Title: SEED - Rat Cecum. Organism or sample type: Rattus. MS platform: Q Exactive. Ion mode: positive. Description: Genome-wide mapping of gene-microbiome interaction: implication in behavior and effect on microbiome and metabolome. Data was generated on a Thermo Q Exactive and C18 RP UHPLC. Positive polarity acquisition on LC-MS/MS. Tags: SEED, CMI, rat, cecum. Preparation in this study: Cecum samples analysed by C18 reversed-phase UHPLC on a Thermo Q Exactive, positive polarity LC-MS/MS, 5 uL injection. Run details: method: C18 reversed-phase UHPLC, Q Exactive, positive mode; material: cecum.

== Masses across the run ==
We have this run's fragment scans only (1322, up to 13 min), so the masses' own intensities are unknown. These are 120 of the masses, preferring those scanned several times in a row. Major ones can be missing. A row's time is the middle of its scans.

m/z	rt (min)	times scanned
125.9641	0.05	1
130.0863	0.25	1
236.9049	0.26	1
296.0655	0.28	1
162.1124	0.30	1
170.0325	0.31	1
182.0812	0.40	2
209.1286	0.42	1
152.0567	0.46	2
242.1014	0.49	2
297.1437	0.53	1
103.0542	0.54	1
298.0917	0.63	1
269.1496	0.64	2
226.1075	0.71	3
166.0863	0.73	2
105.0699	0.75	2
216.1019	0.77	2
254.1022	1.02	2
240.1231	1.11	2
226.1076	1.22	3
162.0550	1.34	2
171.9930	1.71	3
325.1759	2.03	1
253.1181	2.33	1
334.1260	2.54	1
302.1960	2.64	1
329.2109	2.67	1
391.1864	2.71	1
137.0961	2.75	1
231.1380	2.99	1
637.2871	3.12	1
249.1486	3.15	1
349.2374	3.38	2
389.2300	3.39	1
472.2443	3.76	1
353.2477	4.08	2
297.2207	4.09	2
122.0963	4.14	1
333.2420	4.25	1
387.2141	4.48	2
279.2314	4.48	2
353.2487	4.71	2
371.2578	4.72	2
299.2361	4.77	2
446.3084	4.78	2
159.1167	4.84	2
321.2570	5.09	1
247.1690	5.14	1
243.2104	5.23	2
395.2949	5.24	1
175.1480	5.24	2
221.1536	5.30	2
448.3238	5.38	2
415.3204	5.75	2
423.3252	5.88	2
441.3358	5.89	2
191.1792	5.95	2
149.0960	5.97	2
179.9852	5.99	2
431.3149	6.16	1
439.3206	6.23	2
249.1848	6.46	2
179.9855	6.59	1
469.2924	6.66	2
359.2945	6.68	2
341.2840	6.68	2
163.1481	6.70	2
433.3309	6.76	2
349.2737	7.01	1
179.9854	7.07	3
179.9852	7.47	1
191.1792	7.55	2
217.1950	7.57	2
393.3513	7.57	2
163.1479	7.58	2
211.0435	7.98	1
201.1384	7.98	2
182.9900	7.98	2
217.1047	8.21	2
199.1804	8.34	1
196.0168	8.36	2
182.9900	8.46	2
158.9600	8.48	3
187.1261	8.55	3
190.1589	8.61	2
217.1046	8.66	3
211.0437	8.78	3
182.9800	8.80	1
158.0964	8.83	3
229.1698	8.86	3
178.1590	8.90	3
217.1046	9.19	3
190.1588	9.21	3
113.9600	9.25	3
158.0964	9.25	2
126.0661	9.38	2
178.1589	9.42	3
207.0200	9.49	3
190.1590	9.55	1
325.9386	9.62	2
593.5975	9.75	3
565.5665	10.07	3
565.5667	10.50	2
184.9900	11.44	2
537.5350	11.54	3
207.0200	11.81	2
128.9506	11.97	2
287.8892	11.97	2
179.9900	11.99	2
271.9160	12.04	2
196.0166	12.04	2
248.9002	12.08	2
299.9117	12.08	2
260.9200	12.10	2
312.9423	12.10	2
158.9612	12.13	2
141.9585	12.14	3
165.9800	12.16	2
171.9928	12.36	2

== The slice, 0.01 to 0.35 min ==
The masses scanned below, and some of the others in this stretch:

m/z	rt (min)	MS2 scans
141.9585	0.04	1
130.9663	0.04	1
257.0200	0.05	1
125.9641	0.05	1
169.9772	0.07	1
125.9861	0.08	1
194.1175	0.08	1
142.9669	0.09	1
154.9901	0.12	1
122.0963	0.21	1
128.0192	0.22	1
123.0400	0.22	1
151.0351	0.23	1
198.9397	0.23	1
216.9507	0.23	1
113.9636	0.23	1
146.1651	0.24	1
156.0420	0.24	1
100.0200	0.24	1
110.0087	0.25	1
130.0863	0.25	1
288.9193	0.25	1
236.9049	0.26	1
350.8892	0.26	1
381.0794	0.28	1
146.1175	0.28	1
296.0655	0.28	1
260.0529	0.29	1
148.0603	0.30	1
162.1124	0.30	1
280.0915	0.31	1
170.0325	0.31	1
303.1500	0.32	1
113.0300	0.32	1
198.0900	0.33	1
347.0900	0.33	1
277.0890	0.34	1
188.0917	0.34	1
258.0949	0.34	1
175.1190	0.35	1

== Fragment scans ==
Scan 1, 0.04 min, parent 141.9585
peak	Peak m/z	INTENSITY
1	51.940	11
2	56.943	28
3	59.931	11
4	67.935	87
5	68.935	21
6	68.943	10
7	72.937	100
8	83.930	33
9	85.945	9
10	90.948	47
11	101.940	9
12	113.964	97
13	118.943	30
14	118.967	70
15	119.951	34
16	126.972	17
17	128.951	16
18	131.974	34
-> Likely inorganic or metal-containing ion.

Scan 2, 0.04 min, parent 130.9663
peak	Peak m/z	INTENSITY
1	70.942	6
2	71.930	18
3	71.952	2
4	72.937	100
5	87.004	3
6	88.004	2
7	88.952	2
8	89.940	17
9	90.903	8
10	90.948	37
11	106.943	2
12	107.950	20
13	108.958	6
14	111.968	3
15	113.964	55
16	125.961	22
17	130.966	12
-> Likely inorganic or metal-containing ion.

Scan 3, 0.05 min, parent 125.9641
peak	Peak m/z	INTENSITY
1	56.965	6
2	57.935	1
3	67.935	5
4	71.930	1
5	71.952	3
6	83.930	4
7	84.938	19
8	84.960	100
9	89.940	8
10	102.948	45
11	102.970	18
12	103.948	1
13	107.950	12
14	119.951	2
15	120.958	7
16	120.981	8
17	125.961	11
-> Likely inorganic or metal-containing ion.

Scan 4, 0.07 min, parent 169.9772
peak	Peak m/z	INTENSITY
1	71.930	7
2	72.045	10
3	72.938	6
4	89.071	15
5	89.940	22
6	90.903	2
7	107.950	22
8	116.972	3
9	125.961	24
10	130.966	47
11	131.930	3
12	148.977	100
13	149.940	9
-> Likely inorganic or metal-containing ion.

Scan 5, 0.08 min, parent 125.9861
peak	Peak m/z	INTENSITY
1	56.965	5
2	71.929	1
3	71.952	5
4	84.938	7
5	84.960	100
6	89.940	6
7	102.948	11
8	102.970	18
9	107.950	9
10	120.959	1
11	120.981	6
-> Likely inorganic or metal-containing ion.

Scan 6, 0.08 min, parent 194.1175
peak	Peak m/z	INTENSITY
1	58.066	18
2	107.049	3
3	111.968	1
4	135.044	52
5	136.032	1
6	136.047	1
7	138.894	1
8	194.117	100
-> [M]+ of C11H16NO2; best candidate, uncertain: (4-carboxyphenyl)methyl-trimethylazanium, C[N+](C)(C)Cc1ccc(C(=O)O)cc1.
Structure candidates for C11H16NO2 [M]+, most likely first: (4-carboxyphenyl)methyl-trimethylazanium, C[N+](C)(C)Cc1ccc(C(=O)O)cc1: 58% | (3-carboxyphenyl)methyl-trimethylazanium, C[N+](C)(C)Cc1cccc(C(=O)O)c1: 6% | none of these: 36%

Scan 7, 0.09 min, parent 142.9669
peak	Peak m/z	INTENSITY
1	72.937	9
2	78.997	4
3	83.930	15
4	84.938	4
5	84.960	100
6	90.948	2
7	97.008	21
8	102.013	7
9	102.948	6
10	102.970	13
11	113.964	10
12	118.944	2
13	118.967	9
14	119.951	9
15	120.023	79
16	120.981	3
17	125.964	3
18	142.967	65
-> Likely inorganic or metal-containing ion.

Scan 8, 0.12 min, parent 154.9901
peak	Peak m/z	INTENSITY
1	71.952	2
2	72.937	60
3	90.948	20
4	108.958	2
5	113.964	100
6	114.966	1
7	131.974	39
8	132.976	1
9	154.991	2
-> Likely inorganic or metal-containing ion.

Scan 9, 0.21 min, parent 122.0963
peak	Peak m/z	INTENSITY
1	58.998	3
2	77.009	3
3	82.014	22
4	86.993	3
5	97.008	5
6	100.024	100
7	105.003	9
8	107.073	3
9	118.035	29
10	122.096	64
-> Best ion formula, uncertain: C8H12N+. Much of the strong signal is not assigned to this ion.

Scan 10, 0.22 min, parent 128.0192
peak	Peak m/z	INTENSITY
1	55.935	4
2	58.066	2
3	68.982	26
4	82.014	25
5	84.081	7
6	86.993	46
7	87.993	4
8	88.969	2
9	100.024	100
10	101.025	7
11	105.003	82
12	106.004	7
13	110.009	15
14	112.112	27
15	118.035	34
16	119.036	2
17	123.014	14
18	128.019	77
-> Likely magnesium adduct ion: MgC3H6NO3+.

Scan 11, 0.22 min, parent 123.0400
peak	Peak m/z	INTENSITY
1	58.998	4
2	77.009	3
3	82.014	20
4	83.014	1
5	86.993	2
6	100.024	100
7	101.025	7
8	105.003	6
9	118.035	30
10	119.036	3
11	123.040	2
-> Likely magnesium adduct ion: MgC4H7N2O+.

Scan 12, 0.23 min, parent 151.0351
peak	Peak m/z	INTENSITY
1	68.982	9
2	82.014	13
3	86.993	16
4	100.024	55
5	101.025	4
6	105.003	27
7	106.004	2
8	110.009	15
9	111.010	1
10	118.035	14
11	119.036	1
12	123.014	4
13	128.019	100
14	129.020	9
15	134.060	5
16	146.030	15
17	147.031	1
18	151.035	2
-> Likely magnesium adduct ion: MgC5H7N2O2+.

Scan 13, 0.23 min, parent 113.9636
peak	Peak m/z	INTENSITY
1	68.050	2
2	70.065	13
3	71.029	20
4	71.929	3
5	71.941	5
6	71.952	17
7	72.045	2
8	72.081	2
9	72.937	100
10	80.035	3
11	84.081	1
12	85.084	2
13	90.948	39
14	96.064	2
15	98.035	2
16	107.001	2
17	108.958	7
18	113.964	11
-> Likely iron adduct ion: FeC2H4NO+.

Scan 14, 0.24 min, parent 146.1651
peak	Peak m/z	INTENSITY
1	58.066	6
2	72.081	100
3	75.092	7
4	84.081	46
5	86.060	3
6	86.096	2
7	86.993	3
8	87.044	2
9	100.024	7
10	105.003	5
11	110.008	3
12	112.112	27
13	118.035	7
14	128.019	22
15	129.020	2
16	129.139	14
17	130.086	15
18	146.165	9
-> [M+H]+ of C7H19N3: spermidine, NCCCCNCCCN. Class: Organonitrogen compounds.
Structure candidates for C7H19N3 [M+H]+, most likely first: spermidine, NCCCCNCCCN: 91% | none of these: 9%

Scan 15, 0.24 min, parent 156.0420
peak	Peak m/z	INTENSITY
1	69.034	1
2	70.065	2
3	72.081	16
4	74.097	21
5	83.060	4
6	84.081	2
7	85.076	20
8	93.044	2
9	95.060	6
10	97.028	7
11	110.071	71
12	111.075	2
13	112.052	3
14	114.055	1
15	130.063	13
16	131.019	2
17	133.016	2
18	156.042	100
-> Likely inorganic or metal-containing ion. This scan alone may not settle the call.

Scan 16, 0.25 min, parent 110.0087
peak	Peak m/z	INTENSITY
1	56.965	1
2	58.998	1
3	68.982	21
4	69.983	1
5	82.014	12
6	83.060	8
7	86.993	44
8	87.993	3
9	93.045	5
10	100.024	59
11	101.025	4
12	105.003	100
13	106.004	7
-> Likely magnesium adduct ion: MgC3H4NO2+.

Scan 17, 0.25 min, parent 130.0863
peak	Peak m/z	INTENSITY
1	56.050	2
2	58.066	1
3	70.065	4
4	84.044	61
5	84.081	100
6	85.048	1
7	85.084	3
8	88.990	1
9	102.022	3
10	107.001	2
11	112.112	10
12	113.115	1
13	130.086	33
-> [M+H]+ of C6H11NO2; best candidate, uncertain: Pipecolic acid, O=C(O)C1CCCCN1.
Structure candidates for C6H11NO2 [M+H]+, most likely first: Pipecolic acid, O=C(O)C1CCCCN1: 70% | none of these: 30%

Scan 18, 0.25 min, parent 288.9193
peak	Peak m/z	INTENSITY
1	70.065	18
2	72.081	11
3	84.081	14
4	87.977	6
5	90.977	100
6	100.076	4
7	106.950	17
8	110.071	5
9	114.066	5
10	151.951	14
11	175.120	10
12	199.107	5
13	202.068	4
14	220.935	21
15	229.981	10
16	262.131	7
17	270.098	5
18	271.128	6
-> Likely inorganic or metal-containing ion. This scan alone may not settle the call.

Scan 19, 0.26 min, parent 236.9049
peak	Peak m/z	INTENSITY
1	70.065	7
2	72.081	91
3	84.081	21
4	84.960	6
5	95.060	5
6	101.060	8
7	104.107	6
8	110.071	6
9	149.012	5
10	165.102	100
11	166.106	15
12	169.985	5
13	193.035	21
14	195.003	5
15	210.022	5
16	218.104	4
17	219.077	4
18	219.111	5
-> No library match. Formula: undetermined.

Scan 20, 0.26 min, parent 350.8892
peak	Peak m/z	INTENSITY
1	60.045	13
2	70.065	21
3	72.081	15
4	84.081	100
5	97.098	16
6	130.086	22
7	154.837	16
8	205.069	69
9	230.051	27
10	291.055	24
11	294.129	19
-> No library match. Formula: undetermined. Low-mass fragments fit 130.086 C6H12NO2+, 84.081 C5H10N+, 72.081 C4H10N+, 70.065 C4H8N+, 60.045 C2H6NO+.

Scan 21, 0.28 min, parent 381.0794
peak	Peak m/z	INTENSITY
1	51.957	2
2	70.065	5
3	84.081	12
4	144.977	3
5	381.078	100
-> Likely inorganic or metal-containing ion. This scan alone may not settle the call.

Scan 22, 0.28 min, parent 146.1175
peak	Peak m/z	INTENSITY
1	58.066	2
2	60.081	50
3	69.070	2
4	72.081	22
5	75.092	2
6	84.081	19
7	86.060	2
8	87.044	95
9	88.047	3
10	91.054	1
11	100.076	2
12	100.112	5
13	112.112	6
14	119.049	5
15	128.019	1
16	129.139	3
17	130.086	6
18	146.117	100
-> Fragments: 87.044 C4H7O2+, 84.081 C5H10N+, 72.081 C4H10N+, 60.081 C3H10N+. Composition C7H16NO2+; not identified further.

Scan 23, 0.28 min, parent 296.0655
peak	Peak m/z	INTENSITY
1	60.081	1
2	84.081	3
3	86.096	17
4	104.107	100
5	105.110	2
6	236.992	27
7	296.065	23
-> [M+K]+ of C8H20NO6P: Glycero-3-phosphocholine, C[N+](C)(C)CCOP(=O)([O-])OCC(O)CO.
Structure candidates for C8H20NO6P [M+K]+, most likely first: Glycero-3-phosphocholine, C[N+](C)(C)CCOP(=O)([O-])OCC(O)CO: 95% | none of these: 5%

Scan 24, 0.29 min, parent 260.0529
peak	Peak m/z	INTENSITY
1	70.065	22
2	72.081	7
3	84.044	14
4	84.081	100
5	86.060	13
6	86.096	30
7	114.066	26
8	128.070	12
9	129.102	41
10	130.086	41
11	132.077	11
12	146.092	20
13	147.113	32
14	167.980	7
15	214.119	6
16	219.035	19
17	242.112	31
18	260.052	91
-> Best ion formula, uncertain: C11H11NNaO5+. This ion alone may not settle the call.

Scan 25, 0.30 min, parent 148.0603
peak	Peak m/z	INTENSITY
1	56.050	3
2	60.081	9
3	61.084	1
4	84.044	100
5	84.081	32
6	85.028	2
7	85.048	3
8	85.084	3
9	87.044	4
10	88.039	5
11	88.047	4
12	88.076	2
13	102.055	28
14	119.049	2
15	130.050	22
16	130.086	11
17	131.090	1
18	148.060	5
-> C5H9NO4, [M+H]+: glutamic acid or an isomer (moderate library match). NC(CCC(=O)O)C(=O)O

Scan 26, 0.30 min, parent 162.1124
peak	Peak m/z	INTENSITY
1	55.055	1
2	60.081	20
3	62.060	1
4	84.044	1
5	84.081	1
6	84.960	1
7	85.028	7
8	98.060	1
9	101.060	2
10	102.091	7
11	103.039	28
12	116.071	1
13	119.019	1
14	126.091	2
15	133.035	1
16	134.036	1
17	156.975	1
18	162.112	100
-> Composition C7H16NO3+; not identified further.

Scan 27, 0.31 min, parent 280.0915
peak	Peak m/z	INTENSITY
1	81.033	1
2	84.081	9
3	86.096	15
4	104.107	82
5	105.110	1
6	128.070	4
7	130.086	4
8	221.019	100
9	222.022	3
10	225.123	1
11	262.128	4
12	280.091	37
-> Elutes with scan 23, and together they fit one molecule, C8H20NO6P, as [M+K]+ there and [M+Na]+ here. Fragments: 221.019 C5H11NaO6P+, 104.107 C5H14NO+, 86.096 C5H12N+. [M+Na]+ of C8H20NO6P: Glycero-3-phosphocholine, C[N+](C)(C)CCOP(=O)([O-])OCC(O)CO. Class: Glycerophospholipids.
Structure candidates for C8H20NO6P [M+Na]+, most likely first: Glycero-3-phosphocholine, C[N+](C)(C)CCOP(=O)([O-])OCC(O)CO: 97% | none of these: 3%

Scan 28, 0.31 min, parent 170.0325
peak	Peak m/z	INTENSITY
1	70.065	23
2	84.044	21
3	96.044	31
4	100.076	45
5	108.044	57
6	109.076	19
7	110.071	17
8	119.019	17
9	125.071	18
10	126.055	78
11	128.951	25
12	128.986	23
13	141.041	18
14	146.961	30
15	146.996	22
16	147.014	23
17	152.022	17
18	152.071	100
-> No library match. Formula: undetermined. Precursor loses H2O to 152.022. Low-mass fragments fit 96.044 C5H6NO+.

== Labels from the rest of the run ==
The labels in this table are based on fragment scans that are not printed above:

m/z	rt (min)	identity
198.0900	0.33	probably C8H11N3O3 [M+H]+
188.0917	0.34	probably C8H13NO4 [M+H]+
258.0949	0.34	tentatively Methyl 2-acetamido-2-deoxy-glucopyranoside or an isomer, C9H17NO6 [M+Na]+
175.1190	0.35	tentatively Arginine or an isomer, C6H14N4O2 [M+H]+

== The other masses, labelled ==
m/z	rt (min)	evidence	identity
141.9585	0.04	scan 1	probably an inorganic or metal-containing ion
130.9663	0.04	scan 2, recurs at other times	probably an inorganic or metal-containing ion (perhaps background, or a peak's tail)
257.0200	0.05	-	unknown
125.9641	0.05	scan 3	probably an inorganic or metal-containing ion
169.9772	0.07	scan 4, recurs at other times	probably an inorganic or metal-containing ion (perhaps background, or a peak's tail)
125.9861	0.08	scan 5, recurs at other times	probably an inorganic or metal-containing ion (perhaps background, or a peak's tail)
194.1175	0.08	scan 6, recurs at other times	tentatively (4-carboxyphenyl)methyl-trimethylazanium, C11H16NO2 [M]+, usually a lab contaminant (perhaps background, or a peak's tail)
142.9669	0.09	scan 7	probably an inorganic or metal-containing ion
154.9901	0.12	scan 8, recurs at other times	probably an inorganic or metal-containing ion (perhaps background, or a peak's tail)
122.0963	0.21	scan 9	tentatively C8H12N+ (the spectrum may be mixed)
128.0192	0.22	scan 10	probably a magnesium adduct ion
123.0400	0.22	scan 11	probably a magnesium adduct ion
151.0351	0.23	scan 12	probably a magnesium adduct ion
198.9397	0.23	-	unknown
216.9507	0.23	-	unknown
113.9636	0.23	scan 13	probably an iron adduct ion
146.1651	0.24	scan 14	spermidine, C7H19N3 [M+H]+
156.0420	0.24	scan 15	probably an inorganic or metal-containing ion
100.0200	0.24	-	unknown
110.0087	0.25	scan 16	probably a magnesium adduct ion
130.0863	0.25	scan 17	tentatively Pipecolic acid, C6H11NO2 [M+H]+
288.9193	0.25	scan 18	probably an inorganic or metal-containing ion
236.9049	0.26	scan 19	unknown
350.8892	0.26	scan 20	unknown
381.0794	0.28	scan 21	probably an inorganic or metal-containing ion
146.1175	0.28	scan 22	C7H16NO2+
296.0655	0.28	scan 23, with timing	probably [M+K]+ of the molecule that gives 280.0915 (Glycero-3-phosphocholine)
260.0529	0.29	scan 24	tentatively C11H11NNaO5+
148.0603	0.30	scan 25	tentatively glutamic acid or an isomer, C5H9NO4 [M+H]+
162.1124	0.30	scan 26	C7H16NO3+
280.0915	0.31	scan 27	Glycero-3-phosphocholine, C8H20NO6P [M+Na]+
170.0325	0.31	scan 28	unknown
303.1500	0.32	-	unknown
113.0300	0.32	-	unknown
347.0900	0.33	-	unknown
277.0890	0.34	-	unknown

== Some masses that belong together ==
- At 0.31 min, 2 masses probably come from one molecule, Glycero-3-phosphocholine (C8H20NO6P): 280.0915 [M+Na]+ and 296.0655 [M+K]+.